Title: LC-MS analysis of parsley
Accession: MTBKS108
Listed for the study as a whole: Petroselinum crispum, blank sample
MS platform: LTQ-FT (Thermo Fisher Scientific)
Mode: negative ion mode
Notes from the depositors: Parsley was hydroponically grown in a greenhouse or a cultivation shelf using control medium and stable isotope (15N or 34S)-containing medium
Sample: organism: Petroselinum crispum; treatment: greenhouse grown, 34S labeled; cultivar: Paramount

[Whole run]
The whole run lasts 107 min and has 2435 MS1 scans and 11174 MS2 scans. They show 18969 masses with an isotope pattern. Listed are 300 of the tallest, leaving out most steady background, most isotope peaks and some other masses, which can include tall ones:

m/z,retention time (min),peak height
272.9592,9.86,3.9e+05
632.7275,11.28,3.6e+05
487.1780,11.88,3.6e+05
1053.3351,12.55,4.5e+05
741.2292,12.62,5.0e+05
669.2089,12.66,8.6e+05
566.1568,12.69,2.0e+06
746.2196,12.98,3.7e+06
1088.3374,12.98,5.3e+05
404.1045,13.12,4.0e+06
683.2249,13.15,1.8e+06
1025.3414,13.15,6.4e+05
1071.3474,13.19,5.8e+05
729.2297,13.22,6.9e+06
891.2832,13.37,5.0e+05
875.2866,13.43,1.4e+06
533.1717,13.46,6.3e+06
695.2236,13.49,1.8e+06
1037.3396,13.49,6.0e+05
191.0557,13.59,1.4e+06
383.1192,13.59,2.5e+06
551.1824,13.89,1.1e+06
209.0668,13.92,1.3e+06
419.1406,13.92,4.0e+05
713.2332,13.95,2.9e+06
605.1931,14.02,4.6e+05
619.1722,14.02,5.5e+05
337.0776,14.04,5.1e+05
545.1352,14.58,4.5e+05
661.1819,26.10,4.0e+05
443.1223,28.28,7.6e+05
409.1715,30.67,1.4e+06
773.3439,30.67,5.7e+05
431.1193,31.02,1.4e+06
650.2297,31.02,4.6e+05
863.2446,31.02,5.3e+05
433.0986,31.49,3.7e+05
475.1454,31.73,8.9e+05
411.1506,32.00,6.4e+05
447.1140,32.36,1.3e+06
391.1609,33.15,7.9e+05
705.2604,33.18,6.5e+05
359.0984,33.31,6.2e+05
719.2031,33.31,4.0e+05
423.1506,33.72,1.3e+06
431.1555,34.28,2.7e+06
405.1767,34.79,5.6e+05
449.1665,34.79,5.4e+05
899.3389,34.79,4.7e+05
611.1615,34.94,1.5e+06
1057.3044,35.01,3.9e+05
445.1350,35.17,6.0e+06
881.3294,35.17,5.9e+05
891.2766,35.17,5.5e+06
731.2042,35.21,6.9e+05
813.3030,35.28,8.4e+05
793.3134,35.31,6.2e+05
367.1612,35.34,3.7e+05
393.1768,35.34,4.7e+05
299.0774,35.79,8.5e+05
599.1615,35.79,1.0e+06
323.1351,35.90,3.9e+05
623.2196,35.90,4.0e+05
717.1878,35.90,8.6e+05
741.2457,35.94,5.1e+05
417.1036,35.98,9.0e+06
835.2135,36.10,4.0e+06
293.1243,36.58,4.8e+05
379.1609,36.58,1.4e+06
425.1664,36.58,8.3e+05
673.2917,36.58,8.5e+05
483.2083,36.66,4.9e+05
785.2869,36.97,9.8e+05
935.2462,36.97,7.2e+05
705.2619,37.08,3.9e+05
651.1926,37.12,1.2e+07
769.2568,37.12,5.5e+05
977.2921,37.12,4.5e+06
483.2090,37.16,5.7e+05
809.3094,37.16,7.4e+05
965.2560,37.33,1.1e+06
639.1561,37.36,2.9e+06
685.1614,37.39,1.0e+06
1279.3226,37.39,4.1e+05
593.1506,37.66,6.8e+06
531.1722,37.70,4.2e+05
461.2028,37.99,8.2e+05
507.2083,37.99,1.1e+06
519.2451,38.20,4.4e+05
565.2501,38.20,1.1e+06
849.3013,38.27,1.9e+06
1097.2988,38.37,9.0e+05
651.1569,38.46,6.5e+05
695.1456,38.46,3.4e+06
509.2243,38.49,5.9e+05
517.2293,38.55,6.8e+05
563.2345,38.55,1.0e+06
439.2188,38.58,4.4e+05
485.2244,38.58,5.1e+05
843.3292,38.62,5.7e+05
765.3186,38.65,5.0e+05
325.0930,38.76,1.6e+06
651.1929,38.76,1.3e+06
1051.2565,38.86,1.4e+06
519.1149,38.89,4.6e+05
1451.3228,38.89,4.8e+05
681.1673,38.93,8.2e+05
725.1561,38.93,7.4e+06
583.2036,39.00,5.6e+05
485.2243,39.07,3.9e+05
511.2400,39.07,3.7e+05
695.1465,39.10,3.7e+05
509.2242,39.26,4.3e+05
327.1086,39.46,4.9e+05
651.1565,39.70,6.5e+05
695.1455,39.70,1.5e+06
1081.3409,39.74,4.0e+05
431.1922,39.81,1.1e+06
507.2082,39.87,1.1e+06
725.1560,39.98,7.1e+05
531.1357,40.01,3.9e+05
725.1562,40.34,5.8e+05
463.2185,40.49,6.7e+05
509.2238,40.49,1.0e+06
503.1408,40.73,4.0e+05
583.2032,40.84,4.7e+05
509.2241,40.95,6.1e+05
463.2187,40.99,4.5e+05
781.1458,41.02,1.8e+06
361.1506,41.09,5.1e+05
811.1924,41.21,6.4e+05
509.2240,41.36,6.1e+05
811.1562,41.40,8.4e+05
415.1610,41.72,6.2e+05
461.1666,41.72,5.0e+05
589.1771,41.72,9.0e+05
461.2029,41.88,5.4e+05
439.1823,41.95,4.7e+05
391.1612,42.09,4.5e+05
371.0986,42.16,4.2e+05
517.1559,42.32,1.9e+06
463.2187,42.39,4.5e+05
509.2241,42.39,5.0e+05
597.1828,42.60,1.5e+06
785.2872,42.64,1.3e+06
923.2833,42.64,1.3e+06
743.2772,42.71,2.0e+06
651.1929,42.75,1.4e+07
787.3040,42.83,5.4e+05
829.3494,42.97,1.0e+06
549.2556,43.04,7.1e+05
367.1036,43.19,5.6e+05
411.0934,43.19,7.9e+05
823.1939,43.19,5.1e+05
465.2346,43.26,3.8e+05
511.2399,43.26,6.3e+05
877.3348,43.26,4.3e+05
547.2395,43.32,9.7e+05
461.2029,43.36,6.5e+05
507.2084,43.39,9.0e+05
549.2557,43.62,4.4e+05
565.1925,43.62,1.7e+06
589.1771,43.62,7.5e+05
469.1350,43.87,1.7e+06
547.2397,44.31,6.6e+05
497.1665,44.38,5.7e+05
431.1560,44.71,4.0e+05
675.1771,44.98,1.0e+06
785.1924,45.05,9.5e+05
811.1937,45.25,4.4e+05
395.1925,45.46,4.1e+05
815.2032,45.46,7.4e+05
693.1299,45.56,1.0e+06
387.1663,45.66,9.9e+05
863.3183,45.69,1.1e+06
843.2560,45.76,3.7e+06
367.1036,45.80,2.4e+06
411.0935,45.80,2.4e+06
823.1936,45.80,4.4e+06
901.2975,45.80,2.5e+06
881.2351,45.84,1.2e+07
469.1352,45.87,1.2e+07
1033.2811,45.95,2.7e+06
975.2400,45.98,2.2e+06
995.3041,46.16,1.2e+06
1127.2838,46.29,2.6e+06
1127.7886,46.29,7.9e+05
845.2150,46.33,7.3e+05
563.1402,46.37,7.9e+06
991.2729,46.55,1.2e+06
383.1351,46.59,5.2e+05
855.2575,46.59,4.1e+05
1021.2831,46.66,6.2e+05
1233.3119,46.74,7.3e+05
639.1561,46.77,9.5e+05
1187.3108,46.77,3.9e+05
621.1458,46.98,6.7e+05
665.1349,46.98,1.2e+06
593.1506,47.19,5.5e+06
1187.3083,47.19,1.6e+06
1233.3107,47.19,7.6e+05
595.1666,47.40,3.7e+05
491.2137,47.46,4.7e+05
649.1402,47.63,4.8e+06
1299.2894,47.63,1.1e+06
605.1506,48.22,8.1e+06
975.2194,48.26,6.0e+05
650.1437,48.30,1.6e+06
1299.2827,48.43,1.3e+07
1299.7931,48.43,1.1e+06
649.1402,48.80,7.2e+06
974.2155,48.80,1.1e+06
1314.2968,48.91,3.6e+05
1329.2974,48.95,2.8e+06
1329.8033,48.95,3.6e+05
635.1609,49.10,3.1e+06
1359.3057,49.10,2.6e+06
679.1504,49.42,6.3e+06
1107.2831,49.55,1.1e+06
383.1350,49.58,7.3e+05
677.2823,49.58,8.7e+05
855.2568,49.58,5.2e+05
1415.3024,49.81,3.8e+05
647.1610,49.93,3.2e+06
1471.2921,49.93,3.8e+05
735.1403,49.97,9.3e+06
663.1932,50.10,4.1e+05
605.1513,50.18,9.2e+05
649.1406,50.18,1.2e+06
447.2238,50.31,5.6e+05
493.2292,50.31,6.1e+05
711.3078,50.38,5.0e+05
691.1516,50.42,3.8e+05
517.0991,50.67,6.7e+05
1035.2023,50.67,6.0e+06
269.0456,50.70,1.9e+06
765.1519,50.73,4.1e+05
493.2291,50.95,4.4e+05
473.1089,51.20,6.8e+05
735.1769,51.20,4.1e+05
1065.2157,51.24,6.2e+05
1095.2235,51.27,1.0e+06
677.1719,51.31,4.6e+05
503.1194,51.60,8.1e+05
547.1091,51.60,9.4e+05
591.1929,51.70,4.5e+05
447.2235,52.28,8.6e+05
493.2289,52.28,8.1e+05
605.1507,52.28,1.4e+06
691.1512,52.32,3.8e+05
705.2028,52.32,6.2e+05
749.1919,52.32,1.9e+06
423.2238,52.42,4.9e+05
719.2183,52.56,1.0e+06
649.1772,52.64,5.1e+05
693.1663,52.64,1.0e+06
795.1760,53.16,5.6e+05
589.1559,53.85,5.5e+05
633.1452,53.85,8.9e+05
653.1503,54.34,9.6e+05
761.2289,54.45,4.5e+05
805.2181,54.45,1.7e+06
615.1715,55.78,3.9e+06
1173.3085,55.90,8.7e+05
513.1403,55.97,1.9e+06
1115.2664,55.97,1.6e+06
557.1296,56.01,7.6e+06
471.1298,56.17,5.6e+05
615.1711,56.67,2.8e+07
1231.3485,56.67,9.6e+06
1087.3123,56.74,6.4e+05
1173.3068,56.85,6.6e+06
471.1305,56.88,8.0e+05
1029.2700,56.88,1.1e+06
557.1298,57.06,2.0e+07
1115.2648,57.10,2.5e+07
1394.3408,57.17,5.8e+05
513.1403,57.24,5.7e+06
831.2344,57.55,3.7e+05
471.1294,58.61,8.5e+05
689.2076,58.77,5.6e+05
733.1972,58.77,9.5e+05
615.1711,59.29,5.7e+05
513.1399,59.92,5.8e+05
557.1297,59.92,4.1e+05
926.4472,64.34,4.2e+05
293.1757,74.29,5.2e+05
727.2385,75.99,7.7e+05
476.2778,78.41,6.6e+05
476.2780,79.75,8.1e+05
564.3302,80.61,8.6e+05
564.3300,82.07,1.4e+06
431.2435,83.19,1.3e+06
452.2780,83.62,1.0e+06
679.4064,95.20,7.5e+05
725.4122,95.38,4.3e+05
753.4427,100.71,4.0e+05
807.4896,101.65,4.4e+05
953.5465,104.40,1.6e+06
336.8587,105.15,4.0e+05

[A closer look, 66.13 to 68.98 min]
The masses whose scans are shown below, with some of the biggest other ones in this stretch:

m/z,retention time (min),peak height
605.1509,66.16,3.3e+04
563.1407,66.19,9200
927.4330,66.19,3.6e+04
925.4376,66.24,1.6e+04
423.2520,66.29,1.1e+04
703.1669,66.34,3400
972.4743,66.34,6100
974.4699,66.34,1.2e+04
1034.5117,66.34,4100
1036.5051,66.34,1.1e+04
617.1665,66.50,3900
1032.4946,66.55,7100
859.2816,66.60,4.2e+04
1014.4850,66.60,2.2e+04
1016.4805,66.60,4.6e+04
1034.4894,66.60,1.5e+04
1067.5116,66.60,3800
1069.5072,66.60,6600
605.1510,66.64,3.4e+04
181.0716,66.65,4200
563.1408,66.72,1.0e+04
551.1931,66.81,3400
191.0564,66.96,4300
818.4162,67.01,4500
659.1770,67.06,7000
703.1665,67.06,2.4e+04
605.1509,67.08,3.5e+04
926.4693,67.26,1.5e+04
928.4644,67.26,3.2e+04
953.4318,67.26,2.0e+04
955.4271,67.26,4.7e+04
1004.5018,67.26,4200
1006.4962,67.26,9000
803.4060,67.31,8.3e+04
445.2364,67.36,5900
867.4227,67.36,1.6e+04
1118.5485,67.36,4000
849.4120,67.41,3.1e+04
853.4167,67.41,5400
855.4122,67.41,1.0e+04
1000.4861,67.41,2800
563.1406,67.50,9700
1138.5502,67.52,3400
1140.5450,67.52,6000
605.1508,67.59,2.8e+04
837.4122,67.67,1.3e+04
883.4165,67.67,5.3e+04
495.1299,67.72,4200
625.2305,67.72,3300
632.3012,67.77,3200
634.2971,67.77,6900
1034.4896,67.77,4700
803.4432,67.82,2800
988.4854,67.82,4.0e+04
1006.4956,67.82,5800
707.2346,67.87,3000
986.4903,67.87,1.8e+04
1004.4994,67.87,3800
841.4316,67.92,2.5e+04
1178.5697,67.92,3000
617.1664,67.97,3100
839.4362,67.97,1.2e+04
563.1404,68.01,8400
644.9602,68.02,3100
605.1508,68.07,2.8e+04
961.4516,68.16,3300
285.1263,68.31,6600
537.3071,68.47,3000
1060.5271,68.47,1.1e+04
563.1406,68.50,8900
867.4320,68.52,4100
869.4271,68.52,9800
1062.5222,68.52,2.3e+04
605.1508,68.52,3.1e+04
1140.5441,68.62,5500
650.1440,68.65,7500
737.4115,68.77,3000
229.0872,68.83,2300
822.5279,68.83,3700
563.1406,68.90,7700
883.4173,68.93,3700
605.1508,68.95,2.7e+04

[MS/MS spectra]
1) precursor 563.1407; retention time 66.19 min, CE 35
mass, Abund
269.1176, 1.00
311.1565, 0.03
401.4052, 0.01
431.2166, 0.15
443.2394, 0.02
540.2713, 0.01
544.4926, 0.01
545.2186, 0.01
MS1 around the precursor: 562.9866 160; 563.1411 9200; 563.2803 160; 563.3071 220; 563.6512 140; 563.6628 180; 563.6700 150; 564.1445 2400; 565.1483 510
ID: Best ion formula, uncertain: C26H27O14-. A better scan would help confirm this.
Candidates for C26H28O14 [M-H]-, with the chance of each:
  Apiin, O=c1cc(-c2ccc(O)cc2)oc2cc(OC3OC(CO)C(O)C(O)C3OC3OCC(O)(CO)C3O)cc(O)c12: 0.21
  O=c1cc(-c2ccc(O)cc2)oc2cc(OC3OC(CO)C(OC4OCC(O)(CO)C4O)C(O)C3O)cc(O)c12: 0.05
  O=c1cc(-c2ccc(OC3OC(CO)C(OC4OC(CO)C(O)C4O)C(O)C3O)cc2)oc2cc(O)cc(O)c12: 0.05
  O=c1cc(OC2OC(CO)C(O)C(O)C2OC2OCC(O)(CO)C2O)cc2oc(-c3ccc(O)cc3)cc(O)c1-2: 0.03
  lucidin 3-O-beta-primveroside, O=C1c2ccccc2C(=O)c2c1cc(OC1OC(COC3OCC(O)C(O)C3O)C(O)C(O)C1O)c(CO)c2O: 0.03
  other: 0.63
Annotated peaks:
  m/z 269.1176 C17H17O3-

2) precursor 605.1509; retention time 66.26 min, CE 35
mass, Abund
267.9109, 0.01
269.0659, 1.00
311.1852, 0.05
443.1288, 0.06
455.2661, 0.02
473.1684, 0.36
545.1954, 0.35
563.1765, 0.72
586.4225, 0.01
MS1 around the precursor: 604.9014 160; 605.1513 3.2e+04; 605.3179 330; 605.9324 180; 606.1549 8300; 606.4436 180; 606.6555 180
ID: The ion is C28H29O15-. A better scan would help confirm this. Much of the strong signal is not assigned to this ion.

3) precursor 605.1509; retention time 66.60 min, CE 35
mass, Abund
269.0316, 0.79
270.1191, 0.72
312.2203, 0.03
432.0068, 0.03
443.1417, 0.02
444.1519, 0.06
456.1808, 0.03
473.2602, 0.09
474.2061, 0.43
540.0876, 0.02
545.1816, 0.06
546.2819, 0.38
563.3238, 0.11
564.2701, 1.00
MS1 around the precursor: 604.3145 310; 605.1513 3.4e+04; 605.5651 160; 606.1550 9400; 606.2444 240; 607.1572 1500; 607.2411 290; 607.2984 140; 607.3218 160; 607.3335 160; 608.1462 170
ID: The ion is C28H29O15-. A better scan would help confirm this. Much of the strong signal is not assigned to this ion.

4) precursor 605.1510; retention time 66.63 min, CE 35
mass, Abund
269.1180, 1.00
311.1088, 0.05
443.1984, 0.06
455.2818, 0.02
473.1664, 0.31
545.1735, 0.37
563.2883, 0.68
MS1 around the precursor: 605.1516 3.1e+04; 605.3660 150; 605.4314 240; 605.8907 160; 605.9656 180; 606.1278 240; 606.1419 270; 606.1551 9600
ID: The ion is C28H29O15-. A better scan would help confirm this. Much of the strong signal is not assigned to this ion.

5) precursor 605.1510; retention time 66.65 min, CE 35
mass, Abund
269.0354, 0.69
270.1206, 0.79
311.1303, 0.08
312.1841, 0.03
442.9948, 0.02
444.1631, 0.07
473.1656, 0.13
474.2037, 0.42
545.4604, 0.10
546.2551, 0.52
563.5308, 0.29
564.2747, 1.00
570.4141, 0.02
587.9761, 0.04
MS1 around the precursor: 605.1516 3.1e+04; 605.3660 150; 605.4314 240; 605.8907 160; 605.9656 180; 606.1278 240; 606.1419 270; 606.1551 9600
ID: The ion is C28H29O15-. A better scan would help confirm this. Much of the strong signal is not assigned to this ion.

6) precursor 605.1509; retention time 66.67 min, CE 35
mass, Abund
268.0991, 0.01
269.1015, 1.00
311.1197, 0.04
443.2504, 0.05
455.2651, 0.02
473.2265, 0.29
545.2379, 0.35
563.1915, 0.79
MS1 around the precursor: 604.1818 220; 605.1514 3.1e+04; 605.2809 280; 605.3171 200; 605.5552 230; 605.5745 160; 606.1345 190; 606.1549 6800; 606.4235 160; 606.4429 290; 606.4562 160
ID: The ion is C28H29O15-. A better scan would help confirm this. Much of the strong signal is not assigned to this ion.

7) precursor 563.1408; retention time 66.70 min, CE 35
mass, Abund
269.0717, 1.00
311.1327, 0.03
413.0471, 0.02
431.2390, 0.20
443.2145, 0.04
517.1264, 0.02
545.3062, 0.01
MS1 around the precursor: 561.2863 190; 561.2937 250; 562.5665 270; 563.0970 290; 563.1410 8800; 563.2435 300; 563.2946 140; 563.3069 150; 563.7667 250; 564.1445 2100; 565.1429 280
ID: Best ion formula, uncertain: C26H27O14-. This ion alone may not settle the call. Much of the strong signal is not assigned to this ion.

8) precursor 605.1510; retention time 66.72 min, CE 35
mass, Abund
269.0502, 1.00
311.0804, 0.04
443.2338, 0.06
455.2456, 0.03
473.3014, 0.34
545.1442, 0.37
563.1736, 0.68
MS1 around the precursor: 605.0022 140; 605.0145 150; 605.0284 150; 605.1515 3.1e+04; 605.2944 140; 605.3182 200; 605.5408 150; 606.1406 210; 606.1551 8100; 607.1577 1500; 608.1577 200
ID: The ion is C28H29O15-. A better scan would help confirm this. Much of the strong signal is not assigned to this ion.

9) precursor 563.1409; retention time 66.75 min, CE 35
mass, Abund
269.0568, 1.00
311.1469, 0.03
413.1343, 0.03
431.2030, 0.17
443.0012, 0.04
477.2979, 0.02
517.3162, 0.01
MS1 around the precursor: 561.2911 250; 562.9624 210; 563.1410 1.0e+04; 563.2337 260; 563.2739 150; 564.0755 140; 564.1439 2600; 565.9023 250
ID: Best ion formula, uncertain: C26H27O14-. This ion alone may not settle the call. Much of the strong signal is not assigned to this ion.

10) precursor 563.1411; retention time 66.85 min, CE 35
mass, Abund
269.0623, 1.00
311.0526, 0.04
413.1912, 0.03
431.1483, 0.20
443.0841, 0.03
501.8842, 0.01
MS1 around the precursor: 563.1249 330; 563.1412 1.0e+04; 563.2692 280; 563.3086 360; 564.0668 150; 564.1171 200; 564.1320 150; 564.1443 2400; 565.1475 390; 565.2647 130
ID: Best ion formula, uncertain: C26H27O14-. This ion alone may not settle the call.

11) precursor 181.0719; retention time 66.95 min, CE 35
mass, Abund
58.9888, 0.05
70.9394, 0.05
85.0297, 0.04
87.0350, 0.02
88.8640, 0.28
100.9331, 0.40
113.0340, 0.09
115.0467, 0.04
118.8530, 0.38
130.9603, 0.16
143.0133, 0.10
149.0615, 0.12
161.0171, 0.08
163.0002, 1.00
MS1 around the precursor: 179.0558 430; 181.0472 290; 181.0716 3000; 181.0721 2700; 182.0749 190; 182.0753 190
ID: Best ion formula, uncertain: C6H13O6-. Much of the strong signal is not assigned to this ion. The spectrum may be mixed.

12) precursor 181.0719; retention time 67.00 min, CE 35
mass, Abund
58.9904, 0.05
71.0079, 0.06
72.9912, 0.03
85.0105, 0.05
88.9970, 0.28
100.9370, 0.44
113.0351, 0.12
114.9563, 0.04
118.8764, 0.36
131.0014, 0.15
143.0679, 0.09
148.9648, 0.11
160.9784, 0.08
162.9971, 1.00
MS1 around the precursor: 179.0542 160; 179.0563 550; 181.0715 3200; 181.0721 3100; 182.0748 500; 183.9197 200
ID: Best ion formula, uncertain: C6H13O6-. A better scan would help confirm this. Much of the strong signal is not assigned to this ion.

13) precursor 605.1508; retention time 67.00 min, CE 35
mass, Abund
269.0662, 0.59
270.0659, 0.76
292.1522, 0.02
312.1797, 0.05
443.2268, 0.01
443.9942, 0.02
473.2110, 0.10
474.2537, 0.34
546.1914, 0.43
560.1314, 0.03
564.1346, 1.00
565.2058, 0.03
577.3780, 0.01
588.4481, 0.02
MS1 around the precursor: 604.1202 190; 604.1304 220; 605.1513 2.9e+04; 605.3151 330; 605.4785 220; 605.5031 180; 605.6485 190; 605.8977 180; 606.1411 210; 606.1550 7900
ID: The ion is C28H29O15-. A better scan would help confirm this. Much of the strong signal is not assigned to this ion.

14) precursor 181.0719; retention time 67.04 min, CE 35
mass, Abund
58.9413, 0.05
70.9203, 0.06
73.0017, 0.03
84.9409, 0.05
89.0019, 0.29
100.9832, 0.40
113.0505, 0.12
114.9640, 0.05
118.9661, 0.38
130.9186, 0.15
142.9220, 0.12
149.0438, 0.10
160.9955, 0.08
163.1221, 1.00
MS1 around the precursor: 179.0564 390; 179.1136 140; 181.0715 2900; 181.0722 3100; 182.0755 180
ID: Best ion formula, uncertain: C6H13O6-. Much of the strong signal is not assigned to this ion.

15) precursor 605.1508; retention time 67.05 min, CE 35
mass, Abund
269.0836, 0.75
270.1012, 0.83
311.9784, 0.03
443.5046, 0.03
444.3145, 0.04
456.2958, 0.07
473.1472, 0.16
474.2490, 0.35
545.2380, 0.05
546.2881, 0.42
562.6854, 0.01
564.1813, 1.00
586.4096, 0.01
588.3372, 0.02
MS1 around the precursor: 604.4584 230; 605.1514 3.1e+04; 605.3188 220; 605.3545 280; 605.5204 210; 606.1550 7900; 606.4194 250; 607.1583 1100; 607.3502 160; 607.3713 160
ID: Best ion formula, uncertain: C28H29O15-. Much of the strong signal is not assigned to this ion.

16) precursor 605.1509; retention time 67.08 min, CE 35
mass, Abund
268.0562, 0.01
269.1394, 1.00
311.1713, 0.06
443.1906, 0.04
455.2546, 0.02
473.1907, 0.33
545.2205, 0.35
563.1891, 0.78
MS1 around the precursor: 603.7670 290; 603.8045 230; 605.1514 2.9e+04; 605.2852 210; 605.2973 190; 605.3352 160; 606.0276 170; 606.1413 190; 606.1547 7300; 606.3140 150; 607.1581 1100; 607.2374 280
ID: The ion is C28H29O15-. A better scan would help confirm this. Much of the strong signal is not assigned to this ion.

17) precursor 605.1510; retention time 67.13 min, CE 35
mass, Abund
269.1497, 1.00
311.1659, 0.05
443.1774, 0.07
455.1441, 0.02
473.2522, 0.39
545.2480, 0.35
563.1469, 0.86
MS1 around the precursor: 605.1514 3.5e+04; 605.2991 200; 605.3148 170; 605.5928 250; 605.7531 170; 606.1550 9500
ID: The ion is C28H29O15-. A better scan would help confirm this. Much of the strong signal is not assigned to this ion.

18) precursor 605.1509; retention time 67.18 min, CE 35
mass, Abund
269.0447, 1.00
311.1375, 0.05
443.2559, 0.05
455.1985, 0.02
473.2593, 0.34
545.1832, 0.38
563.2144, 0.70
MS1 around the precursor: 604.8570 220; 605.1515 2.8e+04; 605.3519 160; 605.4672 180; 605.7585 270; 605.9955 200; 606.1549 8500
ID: The ion is C28H29O15-. A better scan would help confirm this. Much of the strong signal is not assigned to this ion.

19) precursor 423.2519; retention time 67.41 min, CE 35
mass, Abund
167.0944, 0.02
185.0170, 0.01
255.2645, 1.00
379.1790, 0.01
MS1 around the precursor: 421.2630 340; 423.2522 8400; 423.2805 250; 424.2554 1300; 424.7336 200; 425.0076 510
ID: Best ion formula, uncertain: C20H40O7P-. A better scan would help confirm this. Much of the strong signal is not assigned to this ion.

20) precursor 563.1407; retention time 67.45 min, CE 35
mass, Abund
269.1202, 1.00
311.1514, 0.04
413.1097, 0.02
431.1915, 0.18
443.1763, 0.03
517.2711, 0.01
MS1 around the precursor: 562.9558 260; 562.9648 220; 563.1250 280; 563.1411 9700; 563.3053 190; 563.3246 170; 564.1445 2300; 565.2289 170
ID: Best ion formula, uncertain: C26H27O14-. A better scan would help confirm this.

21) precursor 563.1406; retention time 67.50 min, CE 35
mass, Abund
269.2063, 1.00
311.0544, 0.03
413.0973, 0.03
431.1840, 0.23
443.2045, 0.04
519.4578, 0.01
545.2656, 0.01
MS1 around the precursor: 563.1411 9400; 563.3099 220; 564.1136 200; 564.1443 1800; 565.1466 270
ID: The ion is C26H27O14-. A better scan would help confirm this. Much of the strong signal is not assigned to this ion.

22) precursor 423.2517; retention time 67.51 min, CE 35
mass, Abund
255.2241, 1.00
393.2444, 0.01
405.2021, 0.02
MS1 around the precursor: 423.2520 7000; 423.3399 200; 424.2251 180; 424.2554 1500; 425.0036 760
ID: Best ion formula, uncertain: C20H40O7P-. A better scan would help confirm this.

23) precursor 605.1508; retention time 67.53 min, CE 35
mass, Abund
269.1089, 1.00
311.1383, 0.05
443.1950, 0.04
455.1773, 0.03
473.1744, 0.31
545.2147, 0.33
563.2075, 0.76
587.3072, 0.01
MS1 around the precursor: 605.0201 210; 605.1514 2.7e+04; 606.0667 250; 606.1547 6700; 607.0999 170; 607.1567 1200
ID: The ion is C28H29O15-. A better scan would help confirm this. Much of the strong signal is not assigned to this ion.

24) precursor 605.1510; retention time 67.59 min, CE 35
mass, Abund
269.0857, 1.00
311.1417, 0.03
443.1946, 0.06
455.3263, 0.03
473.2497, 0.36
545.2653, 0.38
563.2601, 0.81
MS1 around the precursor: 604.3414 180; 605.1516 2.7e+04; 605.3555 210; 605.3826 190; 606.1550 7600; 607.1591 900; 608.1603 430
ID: The ion is C28H29O15-. A better scan would help confirm this. Much of the strong signal is not assigned to this ion.

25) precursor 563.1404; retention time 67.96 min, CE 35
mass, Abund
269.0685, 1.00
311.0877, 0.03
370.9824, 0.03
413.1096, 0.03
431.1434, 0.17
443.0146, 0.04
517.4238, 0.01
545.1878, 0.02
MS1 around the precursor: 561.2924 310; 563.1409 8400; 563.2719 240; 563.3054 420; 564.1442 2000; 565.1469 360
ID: Best ion formula, uncertain: C26H27O14-. A better scan would help confirm this.

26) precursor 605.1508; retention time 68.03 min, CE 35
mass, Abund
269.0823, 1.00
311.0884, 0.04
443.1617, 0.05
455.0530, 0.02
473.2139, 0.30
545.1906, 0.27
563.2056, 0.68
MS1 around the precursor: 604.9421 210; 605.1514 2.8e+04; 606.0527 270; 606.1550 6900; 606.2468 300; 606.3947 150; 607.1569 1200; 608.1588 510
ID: Best ion formula, uncertain: C28H29O15-. A better scan would help confirm this. Much of the strong signal is not assigned to this ion.

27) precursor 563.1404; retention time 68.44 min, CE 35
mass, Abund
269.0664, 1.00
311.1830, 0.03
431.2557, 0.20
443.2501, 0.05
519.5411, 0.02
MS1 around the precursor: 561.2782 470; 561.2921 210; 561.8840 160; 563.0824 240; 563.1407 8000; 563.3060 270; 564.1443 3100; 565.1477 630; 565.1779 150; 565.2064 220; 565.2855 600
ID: The ion is C26H27O14-.
Candidates for C26H28O14 [M-H]-, with the chance of each:
  Schaftoside, O=c1cc(-c2ccc(O)cc2)oc2c(C3OCC(O)C(O)C3O)c(O)c(C3OC(CO)C(O)C(O)C3O)c(O)c12: 0.13
  Isoschaftoside, O=c1cc(-c2ccc(O)cc2)oc2c(C3OC(CO)C(O)C(O)C3O)c(O)c(C3OCC(O)C(O)C3O)c(O)c12: 0.03
  other: 0.84
Annotated peaks:
  m/z 269.0664 C12H13O7-

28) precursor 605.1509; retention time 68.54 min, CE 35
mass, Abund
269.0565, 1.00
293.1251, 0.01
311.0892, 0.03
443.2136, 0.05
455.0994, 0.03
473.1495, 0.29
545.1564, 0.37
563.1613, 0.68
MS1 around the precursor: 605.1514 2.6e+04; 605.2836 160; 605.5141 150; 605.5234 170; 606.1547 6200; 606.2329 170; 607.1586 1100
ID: The ion is C28H29O15-. A better scan would help confirm this. Much of the strong signal is not assigned to this ion.

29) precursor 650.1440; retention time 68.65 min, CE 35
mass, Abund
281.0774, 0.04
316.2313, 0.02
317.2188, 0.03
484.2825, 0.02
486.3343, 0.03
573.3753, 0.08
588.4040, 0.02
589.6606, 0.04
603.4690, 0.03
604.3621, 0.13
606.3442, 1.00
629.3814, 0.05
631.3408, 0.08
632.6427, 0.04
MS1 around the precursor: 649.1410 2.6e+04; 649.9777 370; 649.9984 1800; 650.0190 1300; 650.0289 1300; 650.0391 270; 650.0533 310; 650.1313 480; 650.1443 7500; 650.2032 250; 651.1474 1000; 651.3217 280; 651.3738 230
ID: Best ion formula, uncertain: C29H29O17-. The selected precursor is its M+1 isotope peak.

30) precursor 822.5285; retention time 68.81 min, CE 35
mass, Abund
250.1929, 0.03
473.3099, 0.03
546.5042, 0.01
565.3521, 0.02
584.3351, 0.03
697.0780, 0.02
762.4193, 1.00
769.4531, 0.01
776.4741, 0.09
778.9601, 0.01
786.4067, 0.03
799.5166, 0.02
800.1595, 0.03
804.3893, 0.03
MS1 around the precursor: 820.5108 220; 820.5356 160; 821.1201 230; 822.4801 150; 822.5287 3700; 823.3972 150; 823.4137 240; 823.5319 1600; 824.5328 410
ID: Best ion formula, uncertain: C45H77NO10P-. Much of the strong signal is not assigned to this ion.

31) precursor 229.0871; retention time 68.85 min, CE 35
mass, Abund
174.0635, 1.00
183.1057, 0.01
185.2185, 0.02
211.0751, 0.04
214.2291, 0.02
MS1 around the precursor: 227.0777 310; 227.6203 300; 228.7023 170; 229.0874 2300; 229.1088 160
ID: Best ion formula, uncertain: C14H13O3-. Much of the strong signal is not assigned to this ion.

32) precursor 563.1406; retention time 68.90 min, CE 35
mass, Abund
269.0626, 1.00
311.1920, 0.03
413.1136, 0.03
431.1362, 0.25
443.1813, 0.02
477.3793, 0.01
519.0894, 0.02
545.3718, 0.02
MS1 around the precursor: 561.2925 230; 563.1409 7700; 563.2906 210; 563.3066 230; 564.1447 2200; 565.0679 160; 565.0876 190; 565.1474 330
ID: Best ion formula, uncertain: C26H27O14-. A better scan would help confirm this.

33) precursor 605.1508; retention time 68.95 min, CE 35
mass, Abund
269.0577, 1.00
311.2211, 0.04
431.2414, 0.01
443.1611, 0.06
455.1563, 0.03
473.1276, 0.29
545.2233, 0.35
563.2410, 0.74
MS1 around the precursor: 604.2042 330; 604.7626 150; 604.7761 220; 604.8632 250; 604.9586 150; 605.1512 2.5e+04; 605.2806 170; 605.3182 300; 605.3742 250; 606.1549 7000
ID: Best ion formula, uncertain: C28H29O15-. A better scan would help confirm this. Much of the strong signal is not assigned to this ion.

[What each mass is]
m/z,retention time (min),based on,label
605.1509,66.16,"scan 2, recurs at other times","probably C28H29O15- (the spectrum may be mixed) (perhaps background, or a peak's tail)"
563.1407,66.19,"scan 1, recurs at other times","tentatively C26H27O14- (perhaps background, or a peak's tail)"
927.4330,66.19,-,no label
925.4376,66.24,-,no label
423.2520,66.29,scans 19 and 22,tentatively C20H40O7P- (the spectrum may be mixed)
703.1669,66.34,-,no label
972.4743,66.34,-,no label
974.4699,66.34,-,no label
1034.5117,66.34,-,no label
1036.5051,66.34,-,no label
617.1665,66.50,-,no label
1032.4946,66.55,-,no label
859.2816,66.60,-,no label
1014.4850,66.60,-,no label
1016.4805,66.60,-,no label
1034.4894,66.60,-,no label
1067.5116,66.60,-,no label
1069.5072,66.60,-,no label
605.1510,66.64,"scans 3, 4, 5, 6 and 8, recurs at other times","probably C28H29O15- (the spectrum may be mixed) (perhaps background, or a peak's tail)"
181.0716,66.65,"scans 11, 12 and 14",tentatively C6H13O6- (the spectrum may be mixed)
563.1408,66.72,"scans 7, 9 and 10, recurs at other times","tentatively C26H27O14- (the spectrum may be mixed) (perhaps background, or a peak's tail)"
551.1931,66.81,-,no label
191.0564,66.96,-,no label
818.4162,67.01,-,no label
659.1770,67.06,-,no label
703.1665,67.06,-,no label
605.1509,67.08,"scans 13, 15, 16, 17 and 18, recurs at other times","probably C28H29O15- (the spectrum may be mixed) (perhaps background, or a peak's tail)"
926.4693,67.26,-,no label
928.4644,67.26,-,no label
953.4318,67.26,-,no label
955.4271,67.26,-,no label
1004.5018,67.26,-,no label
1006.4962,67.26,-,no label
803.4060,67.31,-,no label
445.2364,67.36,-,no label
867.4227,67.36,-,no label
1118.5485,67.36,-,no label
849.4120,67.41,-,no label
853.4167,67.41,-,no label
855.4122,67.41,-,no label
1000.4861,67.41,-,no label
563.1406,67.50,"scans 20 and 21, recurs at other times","tentatively C26H27O14- (perhaps background, or a peak's tail)"
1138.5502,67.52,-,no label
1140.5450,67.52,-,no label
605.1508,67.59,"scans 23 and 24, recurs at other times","probably C28H29O15- (the spectrum may be mixed) (perhaps background, or a peak's tail)"
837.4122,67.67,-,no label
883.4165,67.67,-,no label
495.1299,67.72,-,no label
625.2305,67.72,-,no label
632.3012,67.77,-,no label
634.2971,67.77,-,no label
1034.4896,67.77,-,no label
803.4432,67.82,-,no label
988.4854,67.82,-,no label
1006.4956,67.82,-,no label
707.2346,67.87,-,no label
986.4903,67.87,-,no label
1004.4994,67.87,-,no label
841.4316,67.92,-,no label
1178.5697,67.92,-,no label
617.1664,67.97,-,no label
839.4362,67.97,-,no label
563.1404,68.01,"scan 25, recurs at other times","tentatively C26H27O14- (perhaps background, or a peak's tail)"
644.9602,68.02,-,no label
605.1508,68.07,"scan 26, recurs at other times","tentatively C28H29O15- (the spectrum may be mixed) (perhaps background, or a peak's tail)"
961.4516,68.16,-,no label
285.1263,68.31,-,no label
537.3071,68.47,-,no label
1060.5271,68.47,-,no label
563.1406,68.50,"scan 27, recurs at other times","C26H27O14- (perhaps background, or a peak's tail)"
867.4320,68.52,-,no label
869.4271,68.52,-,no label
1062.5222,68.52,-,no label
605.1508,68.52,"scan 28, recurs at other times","probably C28H29O15- (the spectrum may be mixed) (perhaps background, or a peak's tail)"
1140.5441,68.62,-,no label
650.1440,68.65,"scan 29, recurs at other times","perhaps an isotope peak of C29H29O17- (perhaps background, or a peak's tail)"
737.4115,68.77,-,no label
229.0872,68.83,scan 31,tentatively C14H13O3- (the spectrum may be mixed)
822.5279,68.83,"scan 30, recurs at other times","tentatively C45H77NO10P- (the spectrum may be mixed) (perhaps background, or a peak's tail)"
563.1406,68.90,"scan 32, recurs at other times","tentatively C26H27O14- (perhaps background, or a peak's tail)"
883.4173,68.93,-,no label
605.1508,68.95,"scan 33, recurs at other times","tentatively C28H29O15- (the spectrum may be mixed) (perhaps background, or a peak's tail)"